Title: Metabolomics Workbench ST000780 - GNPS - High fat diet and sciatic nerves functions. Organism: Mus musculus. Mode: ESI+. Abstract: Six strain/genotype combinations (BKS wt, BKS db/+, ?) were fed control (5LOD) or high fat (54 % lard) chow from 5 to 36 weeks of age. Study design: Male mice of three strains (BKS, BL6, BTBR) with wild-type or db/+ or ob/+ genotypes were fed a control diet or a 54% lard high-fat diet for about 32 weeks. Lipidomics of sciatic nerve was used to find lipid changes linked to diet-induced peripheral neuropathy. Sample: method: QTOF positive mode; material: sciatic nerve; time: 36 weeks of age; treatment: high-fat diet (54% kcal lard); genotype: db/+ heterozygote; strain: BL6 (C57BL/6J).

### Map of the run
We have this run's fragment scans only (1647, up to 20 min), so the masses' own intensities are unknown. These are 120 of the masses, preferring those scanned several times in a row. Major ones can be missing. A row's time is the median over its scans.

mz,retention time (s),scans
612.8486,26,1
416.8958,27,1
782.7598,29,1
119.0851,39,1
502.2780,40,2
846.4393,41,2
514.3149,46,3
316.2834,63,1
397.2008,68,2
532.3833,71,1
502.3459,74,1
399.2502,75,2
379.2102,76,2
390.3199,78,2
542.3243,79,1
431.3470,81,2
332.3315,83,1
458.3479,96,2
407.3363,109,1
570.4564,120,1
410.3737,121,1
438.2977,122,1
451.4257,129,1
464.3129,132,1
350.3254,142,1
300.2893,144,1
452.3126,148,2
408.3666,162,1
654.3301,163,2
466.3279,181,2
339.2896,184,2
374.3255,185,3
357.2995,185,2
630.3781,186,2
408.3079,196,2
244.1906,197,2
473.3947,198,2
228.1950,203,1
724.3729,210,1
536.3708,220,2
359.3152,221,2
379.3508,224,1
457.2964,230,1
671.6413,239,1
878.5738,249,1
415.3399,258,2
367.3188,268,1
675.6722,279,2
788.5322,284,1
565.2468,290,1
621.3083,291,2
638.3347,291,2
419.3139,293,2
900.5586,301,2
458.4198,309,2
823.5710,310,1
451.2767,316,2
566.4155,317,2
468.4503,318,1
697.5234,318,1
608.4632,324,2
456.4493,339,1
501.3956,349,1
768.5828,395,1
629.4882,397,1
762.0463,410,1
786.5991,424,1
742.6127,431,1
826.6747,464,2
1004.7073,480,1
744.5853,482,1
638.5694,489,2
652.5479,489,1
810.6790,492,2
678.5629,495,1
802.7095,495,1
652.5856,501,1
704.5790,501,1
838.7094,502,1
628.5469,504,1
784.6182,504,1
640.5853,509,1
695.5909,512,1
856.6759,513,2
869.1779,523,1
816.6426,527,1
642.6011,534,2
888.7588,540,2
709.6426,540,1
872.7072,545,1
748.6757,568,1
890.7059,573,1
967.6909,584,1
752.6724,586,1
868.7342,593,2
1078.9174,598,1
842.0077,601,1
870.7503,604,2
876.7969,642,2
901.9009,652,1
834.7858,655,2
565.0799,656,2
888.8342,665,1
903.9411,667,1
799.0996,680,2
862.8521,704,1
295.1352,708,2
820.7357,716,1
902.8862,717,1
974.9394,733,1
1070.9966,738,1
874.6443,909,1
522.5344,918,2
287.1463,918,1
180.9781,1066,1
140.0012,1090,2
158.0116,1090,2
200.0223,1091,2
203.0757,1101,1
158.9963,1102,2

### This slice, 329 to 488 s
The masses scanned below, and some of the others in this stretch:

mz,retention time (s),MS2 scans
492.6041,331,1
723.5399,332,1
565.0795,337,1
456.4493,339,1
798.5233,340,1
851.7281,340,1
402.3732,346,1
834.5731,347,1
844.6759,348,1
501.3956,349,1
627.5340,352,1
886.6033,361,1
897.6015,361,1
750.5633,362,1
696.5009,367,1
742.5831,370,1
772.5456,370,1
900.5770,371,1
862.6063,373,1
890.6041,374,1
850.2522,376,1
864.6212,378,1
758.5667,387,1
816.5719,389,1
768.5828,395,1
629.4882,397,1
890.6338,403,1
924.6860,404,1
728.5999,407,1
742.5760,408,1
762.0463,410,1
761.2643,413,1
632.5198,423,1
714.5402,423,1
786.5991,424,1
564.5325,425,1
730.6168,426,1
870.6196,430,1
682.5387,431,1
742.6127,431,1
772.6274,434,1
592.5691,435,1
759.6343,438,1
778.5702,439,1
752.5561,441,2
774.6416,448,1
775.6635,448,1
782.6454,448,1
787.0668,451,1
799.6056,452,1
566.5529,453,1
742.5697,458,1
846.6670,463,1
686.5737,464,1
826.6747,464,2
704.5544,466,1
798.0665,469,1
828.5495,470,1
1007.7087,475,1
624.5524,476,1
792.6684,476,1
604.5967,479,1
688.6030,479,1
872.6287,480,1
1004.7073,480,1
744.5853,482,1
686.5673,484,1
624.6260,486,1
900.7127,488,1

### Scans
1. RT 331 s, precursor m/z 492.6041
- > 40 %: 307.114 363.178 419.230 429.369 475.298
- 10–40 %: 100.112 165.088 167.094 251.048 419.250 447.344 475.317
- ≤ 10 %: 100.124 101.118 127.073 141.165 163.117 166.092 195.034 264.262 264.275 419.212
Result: Low-mass fragments fit 141.165 C10H21+, 100.112 C6H14N+. Formula: undetermined. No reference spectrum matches.

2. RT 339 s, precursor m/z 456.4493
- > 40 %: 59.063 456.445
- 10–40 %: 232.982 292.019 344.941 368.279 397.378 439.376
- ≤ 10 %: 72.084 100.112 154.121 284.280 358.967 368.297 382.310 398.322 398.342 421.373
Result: Mass differences fit C3H9N to 397.378. Low-mass fragments fit 100.112 C6H14N+. Formula: undetermined. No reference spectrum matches.

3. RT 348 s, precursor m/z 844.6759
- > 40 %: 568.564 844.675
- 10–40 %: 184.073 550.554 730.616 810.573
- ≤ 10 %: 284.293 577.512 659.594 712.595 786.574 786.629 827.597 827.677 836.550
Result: Ion C48H95NO8P+, likely [M+H]+ of C48H94NO8P; structure open. Estimated probability 0.87. Class: Glycerophospholipids.
Annotated peaks: 184.073: C5H15NO4P+; 550.554: C36H72NO2+; 568.564: C36H74NO3+; 659.594: C43H79O4+; 844.675: C48H95NO8P+ precursor

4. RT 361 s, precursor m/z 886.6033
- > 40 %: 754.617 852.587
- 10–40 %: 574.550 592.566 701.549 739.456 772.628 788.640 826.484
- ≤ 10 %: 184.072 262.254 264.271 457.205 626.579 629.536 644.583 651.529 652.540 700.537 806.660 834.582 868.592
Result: Probably SHexCer 40:1;O2, C46H89NO11S, as [M+Na]+. Estimated probability 0.75.
Annotated peaks: 652.540: C35H74NO9+; 788.640: C46H87NNaO7+ (H2O4S lost)

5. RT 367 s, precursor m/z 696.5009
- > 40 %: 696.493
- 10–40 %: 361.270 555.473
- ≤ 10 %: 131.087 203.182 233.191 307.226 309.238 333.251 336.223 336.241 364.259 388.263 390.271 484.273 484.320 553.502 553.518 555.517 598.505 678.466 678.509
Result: Low-mass fragments fit 131.087 C10H11+. Formula: undetermined. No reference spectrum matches.

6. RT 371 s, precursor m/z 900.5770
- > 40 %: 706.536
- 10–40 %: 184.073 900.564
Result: Probably SHexCer 40:2;O3, C46H87NO12S, as [M+Na]+. This ion alone may not settle the call. Estimated probability 0.82.

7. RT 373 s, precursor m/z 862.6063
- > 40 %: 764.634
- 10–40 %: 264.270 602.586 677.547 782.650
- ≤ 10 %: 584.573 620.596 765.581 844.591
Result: Ion formula C46H88NO11S+; adduct and structure open.

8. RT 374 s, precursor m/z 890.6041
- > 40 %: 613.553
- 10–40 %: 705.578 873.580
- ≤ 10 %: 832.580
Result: Probably PI O-38:4, C47H85O12P, as [M+NH4]+. Estimated probability 0.74.
Annotated peaks: 613.553: C41H73O3+; 705.578: C40H82O7P+

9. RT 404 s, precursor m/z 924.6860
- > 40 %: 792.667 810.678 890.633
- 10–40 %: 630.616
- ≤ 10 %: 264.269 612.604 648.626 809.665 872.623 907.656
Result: Ion formula probably C48H98N3O11S+. This ion alone may not settle the call. Estimated probability 0.86.
Annotated peaks: 264.269: C18H34N+; 612.604: C37H78N3O3+

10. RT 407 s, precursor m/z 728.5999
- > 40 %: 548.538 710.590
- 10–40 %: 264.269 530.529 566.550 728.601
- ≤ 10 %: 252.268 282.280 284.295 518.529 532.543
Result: Fragments are those of a hexosylceramide. Mass fits HexCer 18:1;O2/18:0, C42H81NO8, as [M+H]+.
Annotated peaks: 252.268: C17H34N+; 264.269: C18H34N+; 282.280: C18H36NO+; 518.529: C35H68NO+; 530.529: C36H68NO+; 532.543: C36H70NO+; 548.538: C36H70NO2+; 566.550: C36H72NO3+; 710.590: C42H80NO7+ (H2O lost); 728.601: C42H82NO8+ precursor

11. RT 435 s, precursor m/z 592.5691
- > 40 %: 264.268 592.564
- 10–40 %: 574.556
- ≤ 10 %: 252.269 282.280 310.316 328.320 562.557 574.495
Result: Tentatively the lipid Cer 38:2;O2 (C38H73NO3, [M+H]+). Estimated probability 0.54.
Annotated peaks: 252.269: C17H34N+; 264.268: C18H34N+; 282.280: C18H36NO+; 328.320: C20H42NO2+; 562.557: C37H72NO2+ (CH2O lost); 574.556: C38H72NO2+ (H2O lost); 592.564: C38H74NO3+ precursor

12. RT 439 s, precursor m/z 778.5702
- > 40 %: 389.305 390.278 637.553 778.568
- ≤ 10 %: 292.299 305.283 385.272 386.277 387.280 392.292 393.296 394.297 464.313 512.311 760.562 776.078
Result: [M+H]+ of C45H80NO7P. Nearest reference: PE O-40:6; the fit is partial.
Annotated peaks: 292.299: C20H38N+; 305.283: C21H37O+; 389.305: C25H41O3+; 464.313: C23H47NO6P+; 512.311: C27H47NO6P+; 778.568: C45H81NO7P+ precursor

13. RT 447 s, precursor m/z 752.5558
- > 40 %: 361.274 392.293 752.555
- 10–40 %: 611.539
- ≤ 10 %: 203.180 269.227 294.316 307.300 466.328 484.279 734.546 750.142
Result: Lipid PE O-38:5 (C43H78NO7P, [M+H]+); chains and positions are not fixed. Estimated probability 0.99.
Annotated peaks: 203.180: C15H23+; 294.316: C20H40N+; 307.300: C21H39O+; 361.274: C23H37O3+; 611.539: C41H71O3+; 734.546: C43H77NO6P+ (H2O lost); 752.555: C43H79NO7P+ precursor

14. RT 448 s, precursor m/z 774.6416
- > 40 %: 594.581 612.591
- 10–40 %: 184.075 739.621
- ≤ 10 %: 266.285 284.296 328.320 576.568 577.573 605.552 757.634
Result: C44H88NO9+ fits the precursor's mass; [M+H]+ of C44H87NO9. Structure not assigned.
Annotated peaks: 576.568: C38H74NO2+; 594.581: C38H76NO3+; 612.591: C38H78NO4+

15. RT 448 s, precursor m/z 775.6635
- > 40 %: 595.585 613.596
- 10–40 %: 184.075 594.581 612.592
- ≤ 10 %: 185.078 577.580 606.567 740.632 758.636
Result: Probably SM 39:0;O2, C44H91N2O6P, as [M+H]+. Estimated probability 0.77.
Annotated peaks: 184.075: C5H15NO4P+; 594.581: C38H76NO3+; 595.585: C42H75O+; 613.596: C42H77O2+

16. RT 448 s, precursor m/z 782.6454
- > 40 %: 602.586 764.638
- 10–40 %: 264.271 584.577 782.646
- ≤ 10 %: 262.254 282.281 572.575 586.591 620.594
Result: Ion formula C46H88NO8+; adduct and structure open. Estimated probability 1.00.
Annotated peaks: 262.254: C18H32N+; 264.271: C18H34N+; 584.577: C40H74NO+; 602.586: C40H76NO2+; 764.638: C46H86NO7+ (H2O lost); 782.646: C46H88NO8+ precursor

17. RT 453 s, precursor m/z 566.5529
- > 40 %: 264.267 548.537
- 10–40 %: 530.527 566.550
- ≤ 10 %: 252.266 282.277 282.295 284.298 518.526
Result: Cer 18:1;O2/18:0, C36H71NO3, [M+H]+ (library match).
Annotated peaks: 264.267: C18H34N+; 530.527: C36H68NO+ (2 H2O lost); 566.550: C36H72NO3+ precursor

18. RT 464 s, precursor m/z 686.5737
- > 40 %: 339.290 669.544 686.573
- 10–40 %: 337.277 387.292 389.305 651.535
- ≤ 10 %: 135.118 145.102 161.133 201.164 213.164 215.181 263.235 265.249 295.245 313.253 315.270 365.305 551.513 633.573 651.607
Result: Ion formula C43H76NO5+; adduct and structure open. Estimated probability 1.00.
Annotated peaks: 201.164: C15H21+; 213.164: C16H21+; 313.253: C22H33O+; 315.270: C22H35O+; 339.290: C21H39O3+; 365.305: C23H41O3+; 387.292: C25H39O3+; 389.305: C25H41O3+; 651.535: C43H71O4+ (H2O + NH3 lost); 669.544: C43H73O5+ (NH3 lost); 686.573: C43H76NO5+ precursor

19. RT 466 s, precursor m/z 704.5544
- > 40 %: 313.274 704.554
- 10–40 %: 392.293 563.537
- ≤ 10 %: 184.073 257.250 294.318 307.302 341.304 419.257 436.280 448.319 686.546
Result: Precursor ion composition C39H79NO7P+; no structure assigned.
Annotated peaks: 184.073: C5H15NO4P+; 294.318: C20H40N+; 307.302: C21H39O+; 313.274: C19H37O3+; 392.293: C20H43NO4P+; 436.280: C21H43NO6P+; 563.537: C37H71O3+; 686.546: C39H77NO6P+ (H2O lost); 704.554: C39H79NO7P+ precursor

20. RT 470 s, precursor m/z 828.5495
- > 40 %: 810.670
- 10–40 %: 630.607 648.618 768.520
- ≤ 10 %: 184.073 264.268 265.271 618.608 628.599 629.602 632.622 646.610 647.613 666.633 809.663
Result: Ion formula probably C48H79NO8P+. Some main peaks are unassigned, so the spectrum may be mixed.

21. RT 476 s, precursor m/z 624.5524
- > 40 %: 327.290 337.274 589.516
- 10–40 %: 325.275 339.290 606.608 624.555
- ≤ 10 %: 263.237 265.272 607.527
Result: The fragments point to diacylglycerol: DG 17:0_18:2, C38H70O5, [M+NH4]+.
Annotated peaks: 325.275: C20H37O3+; 327.290: C20H39O3+; 337.274: C21H37O3+; 339.290: C21H39O3+; 607.527: C38H71O5+ (NH3 lost); 624.555: C38H74NO5+ precursor

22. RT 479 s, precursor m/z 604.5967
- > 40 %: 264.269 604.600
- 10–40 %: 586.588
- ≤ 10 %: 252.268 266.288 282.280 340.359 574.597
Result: Ion C40H78NO2+, likely [M+H-H2O]+ of C40H79NO3; structure open. Estimated probability 0.97.
Annotated peaks: 252.268: C17H34N+; 264.269: C18H34N+; 282.280: C18H36NO+; 574.597: C39H76NO+ (CH2O lost); 604.600: C40H78NO2+ precursor

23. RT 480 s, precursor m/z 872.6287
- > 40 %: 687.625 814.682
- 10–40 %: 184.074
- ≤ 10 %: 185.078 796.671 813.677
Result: Ion formula C48H91NO10P+; adduct and structure open.

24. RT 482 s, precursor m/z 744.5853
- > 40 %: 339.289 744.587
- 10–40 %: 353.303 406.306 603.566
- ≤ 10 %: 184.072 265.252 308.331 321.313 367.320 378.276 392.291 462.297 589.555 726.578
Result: Ion formula C42H83NO7P+; adduct and structure open. Estimated probability 0.99. Class: Glycerophospholipids.
Annotated peaks: 339.289: C21H39O3+; 353.303: C22H41O3+; 367.320: C23H43O3+; 392.291: C20H43NO4P+; 406.306: C25H42O4+•; 462.297: C23H45NO6P+; 726.578: C42H81NO6P+ (H2O lost); 744.587: C42H83NO7P+ precursor

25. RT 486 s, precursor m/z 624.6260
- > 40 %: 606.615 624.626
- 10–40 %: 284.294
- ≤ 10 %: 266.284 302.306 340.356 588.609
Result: [M+H]+ of Cer 40:0;O2, C40H81NO3; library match, given at the level the spectrum supports.
Annotated peaks: 266.284: C18H36N+; 284.294: C18H38NO+; 302.306: C18H40NO2+; 340.356: C22H46NO+; 588.609: C40H78NO+ (2 H2O lost); 624.626: C40H82NO3+ precursor

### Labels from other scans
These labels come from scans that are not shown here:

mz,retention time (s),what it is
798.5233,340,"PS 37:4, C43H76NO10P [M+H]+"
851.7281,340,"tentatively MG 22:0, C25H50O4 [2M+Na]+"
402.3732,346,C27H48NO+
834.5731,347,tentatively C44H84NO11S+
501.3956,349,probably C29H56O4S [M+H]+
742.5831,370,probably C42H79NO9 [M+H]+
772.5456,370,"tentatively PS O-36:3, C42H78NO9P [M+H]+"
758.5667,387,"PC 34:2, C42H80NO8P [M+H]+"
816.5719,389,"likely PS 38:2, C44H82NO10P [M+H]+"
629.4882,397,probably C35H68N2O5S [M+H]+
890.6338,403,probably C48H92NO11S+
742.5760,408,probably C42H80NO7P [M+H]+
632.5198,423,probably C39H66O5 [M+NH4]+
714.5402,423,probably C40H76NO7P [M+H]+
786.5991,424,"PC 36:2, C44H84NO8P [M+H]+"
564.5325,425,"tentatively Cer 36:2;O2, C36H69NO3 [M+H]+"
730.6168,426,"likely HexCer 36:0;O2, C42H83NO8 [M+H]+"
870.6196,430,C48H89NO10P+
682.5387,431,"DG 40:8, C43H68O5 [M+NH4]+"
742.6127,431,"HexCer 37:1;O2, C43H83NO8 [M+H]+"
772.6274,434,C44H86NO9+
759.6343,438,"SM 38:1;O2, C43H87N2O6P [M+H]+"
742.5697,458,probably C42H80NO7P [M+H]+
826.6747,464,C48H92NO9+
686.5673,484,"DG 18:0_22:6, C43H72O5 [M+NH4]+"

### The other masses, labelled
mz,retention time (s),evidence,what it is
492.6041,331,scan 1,unknown
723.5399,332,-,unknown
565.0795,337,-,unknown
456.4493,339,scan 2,unknown
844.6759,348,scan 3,probably C48H94NO8P [M+H]+
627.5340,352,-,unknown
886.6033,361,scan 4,"likely SHexCer 40:1;O2, C46H89NO11S [M+Na]+"
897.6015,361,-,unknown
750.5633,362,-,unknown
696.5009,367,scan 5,unknown
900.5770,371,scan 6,"likely SHexCer 40:2;O3, C46H87NO12S [M+Na]+"
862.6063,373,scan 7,probably C46H88NO11S+
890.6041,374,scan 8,"likely PI O-38:4, C47H85O12P [M+NH4]+"
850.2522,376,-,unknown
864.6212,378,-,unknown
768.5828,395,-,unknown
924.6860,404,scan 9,tentatively C48H98N3O11S+
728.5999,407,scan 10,"HexCer 18:1;O2/18:0, C42H81NO8 [M+H]+"
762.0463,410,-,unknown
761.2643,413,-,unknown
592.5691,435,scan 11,"tentatively Cer 38:2;O2, C38H73NO3 [M+H]+"
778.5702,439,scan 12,"tentatively PE O-40:6 or an isomer, C45H80NO7P [M+H]+"
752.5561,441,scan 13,"PE O-38:5, C43H78NO7P [M+H]+"
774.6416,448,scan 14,probably C44H87NO9 [M+H]+
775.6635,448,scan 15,"likely SM 39:0;O2, C44H91N2O6P [M+H]+"
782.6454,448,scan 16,C46H88NO8+
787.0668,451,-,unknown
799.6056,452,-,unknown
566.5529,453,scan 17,"putatively Cer 18:1;O2/18:0, C36H71NO3 [M+H]+"
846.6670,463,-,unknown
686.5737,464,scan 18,C43H76NO5+
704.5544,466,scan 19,C39H79NO7P+
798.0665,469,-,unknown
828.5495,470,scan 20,tentatively C48H79NO8P+ (the spectrum may be mixed)
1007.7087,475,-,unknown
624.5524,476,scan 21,"DG 17:0_18:2, C38H70O5 [M+NH4]+"
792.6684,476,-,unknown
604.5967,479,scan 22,probably C40H79NO3 [M+H-H2O]+
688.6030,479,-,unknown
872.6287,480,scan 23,probably C48H91NO10P+
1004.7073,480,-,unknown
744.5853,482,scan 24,C42H83NO7P+
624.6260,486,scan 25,"putatively Cer 40:0;O2, C40H81NO3 [M+H]+"
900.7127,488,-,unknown